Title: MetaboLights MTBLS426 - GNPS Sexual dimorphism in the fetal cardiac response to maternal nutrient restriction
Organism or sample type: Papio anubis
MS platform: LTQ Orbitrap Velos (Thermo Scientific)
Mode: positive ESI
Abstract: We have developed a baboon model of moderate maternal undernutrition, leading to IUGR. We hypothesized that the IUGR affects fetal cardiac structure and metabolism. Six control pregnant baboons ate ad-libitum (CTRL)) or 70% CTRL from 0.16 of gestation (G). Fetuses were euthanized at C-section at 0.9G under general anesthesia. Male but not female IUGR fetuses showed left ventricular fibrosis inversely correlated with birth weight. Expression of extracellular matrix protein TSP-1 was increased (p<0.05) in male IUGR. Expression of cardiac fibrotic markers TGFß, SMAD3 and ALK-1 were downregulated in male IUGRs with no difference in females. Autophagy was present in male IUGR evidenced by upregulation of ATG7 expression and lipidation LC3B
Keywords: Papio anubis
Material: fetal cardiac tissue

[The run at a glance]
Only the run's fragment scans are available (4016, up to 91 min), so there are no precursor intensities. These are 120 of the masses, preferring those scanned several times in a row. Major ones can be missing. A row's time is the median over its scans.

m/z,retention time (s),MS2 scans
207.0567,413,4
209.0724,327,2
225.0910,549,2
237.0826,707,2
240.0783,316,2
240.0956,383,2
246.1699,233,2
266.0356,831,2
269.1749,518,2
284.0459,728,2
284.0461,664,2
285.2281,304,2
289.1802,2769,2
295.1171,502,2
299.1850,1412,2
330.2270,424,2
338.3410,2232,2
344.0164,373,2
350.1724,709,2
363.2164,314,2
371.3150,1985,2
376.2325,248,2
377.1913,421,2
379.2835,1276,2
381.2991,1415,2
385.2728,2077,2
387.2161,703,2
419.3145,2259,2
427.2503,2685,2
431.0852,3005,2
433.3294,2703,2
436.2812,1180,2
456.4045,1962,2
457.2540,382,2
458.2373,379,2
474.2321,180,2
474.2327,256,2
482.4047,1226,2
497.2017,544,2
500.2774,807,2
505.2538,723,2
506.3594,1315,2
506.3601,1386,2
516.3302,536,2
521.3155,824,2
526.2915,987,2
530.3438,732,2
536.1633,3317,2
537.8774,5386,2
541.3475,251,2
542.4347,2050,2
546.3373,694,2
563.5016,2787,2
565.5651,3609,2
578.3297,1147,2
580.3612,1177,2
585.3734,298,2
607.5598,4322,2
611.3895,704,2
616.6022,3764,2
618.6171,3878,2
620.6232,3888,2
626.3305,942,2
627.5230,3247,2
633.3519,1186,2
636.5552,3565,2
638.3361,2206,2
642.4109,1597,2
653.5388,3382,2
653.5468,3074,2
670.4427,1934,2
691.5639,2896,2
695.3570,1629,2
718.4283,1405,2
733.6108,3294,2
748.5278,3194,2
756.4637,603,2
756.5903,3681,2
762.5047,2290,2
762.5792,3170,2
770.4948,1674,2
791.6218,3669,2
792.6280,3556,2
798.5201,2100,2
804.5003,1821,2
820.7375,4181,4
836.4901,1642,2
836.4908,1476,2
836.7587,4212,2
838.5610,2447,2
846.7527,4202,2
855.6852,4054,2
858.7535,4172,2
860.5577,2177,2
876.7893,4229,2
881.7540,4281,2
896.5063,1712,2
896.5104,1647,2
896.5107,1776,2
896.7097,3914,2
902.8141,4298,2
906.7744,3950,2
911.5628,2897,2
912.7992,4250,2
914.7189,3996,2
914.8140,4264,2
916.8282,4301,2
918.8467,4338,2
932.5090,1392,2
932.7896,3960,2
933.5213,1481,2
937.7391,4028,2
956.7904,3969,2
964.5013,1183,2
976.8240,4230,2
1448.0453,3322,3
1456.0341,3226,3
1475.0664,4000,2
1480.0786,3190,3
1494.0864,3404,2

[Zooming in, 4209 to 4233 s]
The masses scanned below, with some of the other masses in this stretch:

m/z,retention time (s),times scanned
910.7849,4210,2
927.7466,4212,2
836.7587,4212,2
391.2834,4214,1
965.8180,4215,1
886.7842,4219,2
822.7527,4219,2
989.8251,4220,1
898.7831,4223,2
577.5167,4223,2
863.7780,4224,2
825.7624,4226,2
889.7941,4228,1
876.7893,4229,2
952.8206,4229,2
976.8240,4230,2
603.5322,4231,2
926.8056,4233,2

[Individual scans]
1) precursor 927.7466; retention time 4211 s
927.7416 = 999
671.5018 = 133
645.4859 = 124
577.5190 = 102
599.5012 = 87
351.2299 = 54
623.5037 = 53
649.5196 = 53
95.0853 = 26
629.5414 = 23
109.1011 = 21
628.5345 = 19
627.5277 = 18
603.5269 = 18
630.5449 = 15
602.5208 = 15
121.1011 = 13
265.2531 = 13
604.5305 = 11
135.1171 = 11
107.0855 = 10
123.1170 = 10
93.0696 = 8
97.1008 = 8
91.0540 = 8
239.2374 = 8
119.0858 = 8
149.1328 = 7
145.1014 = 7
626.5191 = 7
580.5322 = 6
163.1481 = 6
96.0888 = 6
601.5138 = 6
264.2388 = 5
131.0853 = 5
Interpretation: Tentative composition C59H100NaO6+.
Assigned peaks:
91.0540: C7H7+
93.0696: C7H9+
95.0853: C7H11+
97.1008: C7H13+
107.0855: C8H11+
109.1011: C8H13+
119.0858: C9H11+
121.1011: C9H13+
123.1170: C9H15+
135.1171: C10H15+
145.1014: C11H13+
149.1328: C11H17+
163.1481: C12H19+
239.2374: C16H31O+
265.2531: C18H33O+
601.5138: C37H70NaO4+
671.5018: C43H68NaO4+
927.7416: C59H100NaO6+ precursor

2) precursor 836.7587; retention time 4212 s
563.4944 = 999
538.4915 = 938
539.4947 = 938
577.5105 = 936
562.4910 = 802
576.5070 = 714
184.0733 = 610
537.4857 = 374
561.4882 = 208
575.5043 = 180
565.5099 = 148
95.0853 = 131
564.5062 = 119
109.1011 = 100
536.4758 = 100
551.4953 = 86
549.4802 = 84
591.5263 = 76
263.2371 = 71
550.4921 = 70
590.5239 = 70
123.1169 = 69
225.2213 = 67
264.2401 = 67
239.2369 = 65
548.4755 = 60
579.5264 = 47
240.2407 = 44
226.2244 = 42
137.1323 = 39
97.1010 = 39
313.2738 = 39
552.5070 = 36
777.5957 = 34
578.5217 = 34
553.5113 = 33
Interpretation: Fragments with one fitting formula: 123.1169 C9H15+, 109.1011 C8H13+, 95.0853 C7H11+.

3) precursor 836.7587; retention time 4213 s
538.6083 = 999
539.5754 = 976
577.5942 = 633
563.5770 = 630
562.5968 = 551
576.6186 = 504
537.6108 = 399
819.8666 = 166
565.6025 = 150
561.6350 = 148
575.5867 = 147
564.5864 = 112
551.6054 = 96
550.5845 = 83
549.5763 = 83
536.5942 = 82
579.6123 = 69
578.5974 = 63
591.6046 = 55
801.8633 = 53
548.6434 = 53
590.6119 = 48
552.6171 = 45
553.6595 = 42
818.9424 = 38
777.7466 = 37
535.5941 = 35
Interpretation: Tentative composition C52H100NO6+. The selected precursor is its M+2 isotope peak. Estimated probability 0.51.

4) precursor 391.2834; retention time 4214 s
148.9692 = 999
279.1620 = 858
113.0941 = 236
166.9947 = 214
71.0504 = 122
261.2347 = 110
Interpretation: Tentative composition C24H39O4+. Some main peaks are unassigned, so the spectrum may be mixed.

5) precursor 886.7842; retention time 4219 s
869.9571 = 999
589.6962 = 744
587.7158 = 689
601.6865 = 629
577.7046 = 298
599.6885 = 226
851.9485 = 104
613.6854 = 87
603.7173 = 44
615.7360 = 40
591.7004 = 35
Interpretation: Tentative composition C56H104NO6+.

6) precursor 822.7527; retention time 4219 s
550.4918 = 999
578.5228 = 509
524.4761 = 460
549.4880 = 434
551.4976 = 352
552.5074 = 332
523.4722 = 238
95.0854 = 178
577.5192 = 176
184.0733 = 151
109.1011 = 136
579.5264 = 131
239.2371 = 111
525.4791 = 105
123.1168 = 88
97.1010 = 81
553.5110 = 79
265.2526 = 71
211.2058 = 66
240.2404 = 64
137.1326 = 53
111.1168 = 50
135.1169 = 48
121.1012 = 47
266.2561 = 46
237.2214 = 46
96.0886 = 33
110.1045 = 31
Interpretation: triacylglycerol; TG 48:1; C51H96O6; [M+NH4]+.
Assigned peaks:
95.0854: C7H11+
97.1010: C7H13+
109.1011: C8H13+
111.1168: C8H15+
121.1012: C9H13+
123.1168: C9H15+
135.1169: C10H15+
137.1326: C10H17+
211.2058: C14H27O+
237.2214: C16H29O+
239.2371: C16H31O+
265.2526: C18H33O+
523.4722: C33H63O4+
549.4880: C35H65O4+
577.5192: C37H69O4+

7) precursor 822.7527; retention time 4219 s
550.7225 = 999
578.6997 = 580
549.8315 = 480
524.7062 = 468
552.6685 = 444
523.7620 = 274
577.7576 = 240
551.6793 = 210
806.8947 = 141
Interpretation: Ion formula C51H100NO6+; adduct and structure open. A better scan would help confirm this.

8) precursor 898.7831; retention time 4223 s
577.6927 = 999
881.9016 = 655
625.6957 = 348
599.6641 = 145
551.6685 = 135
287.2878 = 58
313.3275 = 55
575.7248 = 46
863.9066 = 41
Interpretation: Tentative composition C57H104NO6+.

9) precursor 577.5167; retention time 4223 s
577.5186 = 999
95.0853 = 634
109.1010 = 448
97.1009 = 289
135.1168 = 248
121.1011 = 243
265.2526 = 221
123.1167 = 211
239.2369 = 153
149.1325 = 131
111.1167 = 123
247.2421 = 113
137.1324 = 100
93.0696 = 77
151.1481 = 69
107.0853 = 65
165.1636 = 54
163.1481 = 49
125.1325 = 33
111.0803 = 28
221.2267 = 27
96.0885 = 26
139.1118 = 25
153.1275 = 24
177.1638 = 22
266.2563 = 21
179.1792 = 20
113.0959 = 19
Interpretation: Ion formula C37H69O4+; adduct and structure open. Estimated probability 1.00. Class: Glycerolipids.
Assigned peaks:
93.0696: C7H9+
95.0853: C7H11+
97.1009: C7H13+
107.0853: C8H11+
109.1010: C8H13+
111.0803: C7H11O+
111.1167: C8H15+
121.1011: C9H13+
123.1167: C9H15+
125.1325: C9H17+
135.1168: C10H15+
137.1324: C10H17+
149.1325: C11H17+
151.1481: C11H19+
163.1481: C12H19+
165.1636: C12H21+
221.2267: C16H29+
239.2369: C16H31O+
247.2421: C18H31+
265.2526: C18H33O+
577.5186: C37H69O4+ precursor

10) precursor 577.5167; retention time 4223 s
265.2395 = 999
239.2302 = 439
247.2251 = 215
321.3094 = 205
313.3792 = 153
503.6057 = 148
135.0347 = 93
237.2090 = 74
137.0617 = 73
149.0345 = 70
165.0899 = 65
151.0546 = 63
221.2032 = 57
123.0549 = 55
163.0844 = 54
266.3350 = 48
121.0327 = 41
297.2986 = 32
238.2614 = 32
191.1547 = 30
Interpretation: Ion formula C37H69O4+; adduct and structure open. A better scan would help confirm this. Some main peaks are unassigned, so the spectrum may be mixed.

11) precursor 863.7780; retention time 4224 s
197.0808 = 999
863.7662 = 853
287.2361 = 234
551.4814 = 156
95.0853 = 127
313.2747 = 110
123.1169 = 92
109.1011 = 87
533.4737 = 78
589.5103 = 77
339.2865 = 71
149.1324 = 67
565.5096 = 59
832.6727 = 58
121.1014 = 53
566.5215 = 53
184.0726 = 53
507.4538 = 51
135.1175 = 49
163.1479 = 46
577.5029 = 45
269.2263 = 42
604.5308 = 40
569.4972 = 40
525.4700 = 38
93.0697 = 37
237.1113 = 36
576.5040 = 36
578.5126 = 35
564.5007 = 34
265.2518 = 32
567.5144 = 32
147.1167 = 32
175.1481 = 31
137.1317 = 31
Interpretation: Fragments with one fitting formula: 149.1324 C11H17+, 123.1169 C9H15+, 121.1014 C9H13+, 109.1011 C8H13+, 95.0853 C7H11+.

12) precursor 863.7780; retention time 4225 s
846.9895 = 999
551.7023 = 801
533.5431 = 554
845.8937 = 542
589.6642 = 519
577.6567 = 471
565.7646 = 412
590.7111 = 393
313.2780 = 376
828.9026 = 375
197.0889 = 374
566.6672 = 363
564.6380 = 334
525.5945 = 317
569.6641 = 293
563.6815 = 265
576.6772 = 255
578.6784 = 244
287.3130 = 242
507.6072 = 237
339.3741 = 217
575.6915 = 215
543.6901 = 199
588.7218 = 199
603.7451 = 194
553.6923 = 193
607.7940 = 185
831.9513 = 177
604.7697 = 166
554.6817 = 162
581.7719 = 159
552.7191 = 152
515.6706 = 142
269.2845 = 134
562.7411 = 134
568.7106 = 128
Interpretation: Tentative composition C53H103N2O6+. Another ion of the same compound would help confirm this.

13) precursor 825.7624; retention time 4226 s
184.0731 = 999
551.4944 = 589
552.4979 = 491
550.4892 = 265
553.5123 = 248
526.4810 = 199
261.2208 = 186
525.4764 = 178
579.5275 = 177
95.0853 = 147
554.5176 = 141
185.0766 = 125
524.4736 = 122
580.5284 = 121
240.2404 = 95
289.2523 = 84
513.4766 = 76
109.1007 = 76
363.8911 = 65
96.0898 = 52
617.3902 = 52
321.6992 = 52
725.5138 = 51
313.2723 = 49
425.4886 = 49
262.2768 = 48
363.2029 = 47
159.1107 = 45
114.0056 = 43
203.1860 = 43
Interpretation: Fragments with one fitting formula: 109.1007 C8H13+, 95.0853 C7H11+.

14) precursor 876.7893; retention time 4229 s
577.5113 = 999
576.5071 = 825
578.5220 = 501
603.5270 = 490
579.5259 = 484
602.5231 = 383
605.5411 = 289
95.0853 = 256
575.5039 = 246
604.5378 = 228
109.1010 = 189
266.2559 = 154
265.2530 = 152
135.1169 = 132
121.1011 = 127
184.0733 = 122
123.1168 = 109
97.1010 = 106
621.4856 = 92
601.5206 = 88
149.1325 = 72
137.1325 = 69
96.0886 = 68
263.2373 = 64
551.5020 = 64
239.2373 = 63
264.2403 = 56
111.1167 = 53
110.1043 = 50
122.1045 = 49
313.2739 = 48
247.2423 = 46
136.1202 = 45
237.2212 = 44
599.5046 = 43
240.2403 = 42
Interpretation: Tentative composition C55H104NO6+. The selected precursor is its M+2 isotope peak.

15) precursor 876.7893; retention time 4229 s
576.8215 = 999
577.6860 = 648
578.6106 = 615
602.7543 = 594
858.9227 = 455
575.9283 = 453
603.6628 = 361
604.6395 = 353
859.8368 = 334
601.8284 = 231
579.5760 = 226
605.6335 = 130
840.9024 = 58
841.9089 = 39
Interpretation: Tentative composition C55H104NO6+. The selected precursor is its M+2 isotope peak.

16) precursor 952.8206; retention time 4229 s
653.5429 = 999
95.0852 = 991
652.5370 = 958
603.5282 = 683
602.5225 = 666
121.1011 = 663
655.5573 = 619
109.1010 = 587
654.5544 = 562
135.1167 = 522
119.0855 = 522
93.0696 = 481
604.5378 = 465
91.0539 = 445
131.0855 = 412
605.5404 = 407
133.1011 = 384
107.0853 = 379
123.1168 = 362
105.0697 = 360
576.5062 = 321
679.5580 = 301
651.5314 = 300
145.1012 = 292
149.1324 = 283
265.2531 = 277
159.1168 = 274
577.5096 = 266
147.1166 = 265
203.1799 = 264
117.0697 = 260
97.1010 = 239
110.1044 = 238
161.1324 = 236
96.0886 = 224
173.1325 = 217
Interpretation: Fragments with one fitting formula: 173.1325 C13H17+, 161.1324 C12H17+, 159.1168 C12H15+, 149.1324 C11H17+, 147.1166 C11H15+, 145.1012 C11H13+, 135.1167 C10H15+, 133.1011 C10H13+, 131.0855 C10H11+, 123.1168 C9H15+, 121.1011 C9H13+, 119.0855 C9H11+, 117.0697 C9H9+, 109.1010 C8H13+, 107.0853 C8H11+, 105.0697 C8H9+, 97.1010 C7H13+, 95.0852 C7H11+, 93.0696 C7H9+, 91.0539 C7H7+.

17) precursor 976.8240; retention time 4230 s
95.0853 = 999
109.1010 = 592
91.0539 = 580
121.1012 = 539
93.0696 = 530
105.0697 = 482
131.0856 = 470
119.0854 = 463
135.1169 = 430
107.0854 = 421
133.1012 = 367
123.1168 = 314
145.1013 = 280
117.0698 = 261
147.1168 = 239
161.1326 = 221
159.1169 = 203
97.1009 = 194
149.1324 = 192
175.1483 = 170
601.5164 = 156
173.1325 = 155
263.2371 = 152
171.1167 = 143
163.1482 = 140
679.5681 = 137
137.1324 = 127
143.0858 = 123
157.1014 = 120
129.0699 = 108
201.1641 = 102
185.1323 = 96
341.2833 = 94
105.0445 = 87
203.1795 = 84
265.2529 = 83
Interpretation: C63H110NO6+; most likely C63H106O6 as [M+NH4]+. No structure assigned. Estimated probability 0.92. Class: Glycerolipids.
Assigned peaks:
91.0539: C7H7+
93.0696: C7H9+
95.0853: C7H11+
97.1009: C7H13+
105.0697: C8H9+
107.0854: C8H11+
109.1010: C8H13+
117.0698: C9H9+
119.0854: C9H11+
121.1012: C9H13+
123.1168: C9H15+
129.0699: C10H9+
131.0856: C10H11+
133.1012: C10H13+
135.1169: C10H15+
137.1324: C10H17+
143.0858: C11H11+
145.1013: C11H13+
147.1168: C11H15+
149.1324: C11H17+
157.1014: C12H13+
159.1169: C12H15+
161.1326: C12H17+
163.1482: C12H19+
171.1167: C13H15+
173.1325: C13H17+
175.1483: C13H19+
185.1323: C14H17+
201.1641: C15H21+
203.1795: C15H23+
263.2371: C18H31O+
265.2529: C18H33O+
341.2833: C24H37O+
601.5164: C39H69O4+
679.5681: C45H75O4+

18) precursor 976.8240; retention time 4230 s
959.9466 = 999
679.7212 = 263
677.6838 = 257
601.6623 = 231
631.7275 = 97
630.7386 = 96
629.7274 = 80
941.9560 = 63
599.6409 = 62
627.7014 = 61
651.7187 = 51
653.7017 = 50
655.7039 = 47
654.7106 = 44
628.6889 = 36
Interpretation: Ion formula C63H110NO6+; adduct and structure open. A better scan would help confirm this. Some main peaks are unassigned, so the spectrum may be mixed.

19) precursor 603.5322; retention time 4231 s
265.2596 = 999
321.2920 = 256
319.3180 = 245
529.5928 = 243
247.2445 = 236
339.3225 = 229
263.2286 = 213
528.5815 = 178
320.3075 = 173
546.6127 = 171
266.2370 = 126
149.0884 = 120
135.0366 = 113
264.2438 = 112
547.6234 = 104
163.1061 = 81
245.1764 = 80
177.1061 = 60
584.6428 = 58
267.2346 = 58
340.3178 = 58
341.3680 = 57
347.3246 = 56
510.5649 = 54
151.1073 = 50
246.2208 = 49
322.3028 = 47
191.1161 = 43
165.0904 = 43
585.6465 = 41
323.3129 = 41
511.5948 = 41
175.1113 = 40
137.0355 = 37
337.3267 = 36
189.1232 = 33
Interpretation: Ion formula C39H71O4+; adduct and structure open. A better scan would help confirm this. Some main peaks are unassigned, so the spectrum may be mixed.

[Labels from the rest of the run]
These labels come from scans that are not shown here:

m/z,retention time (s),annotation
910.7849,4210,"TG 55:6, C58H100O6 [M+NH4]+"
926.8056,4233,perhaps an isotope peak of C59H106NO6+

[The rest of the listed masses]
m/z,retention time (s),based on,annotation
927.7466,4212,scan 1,tentatively C59H100NaO6+
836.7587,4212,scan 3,perhaps an isotope peak of C52H100NO6+
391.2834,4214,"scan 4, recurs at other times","tentatively C24H39O4+ (the spectrum may be mixed) (perhaps background, or a peak's tail)"
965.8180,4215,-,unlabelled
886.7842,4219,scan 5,tentatively C56H104NO6+
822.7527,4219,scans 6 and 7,"TG 48:1, C51H96O6 [M+NH4]+"
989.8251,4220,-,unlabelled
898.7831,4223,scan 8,tentatively C57H104NO6+
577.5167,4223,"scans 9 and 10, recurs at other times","C37H69O4+ (perhaps background, or a peak's tail)"
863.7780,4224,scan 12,tentatively C53H103N2O6+
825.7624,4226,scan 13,unlabelled
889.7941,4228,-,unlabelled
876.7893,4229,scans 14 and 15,perhaps an isotope peak of C55H104NO6+
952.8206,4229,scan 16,unlabelled
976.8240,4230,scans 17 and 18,probably C63H106O6 [M+NH4]+
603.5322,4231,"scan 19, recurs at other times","probably C39H71O4+ (the spectrum may be mixed) (perhaps background, or a peak's tail)"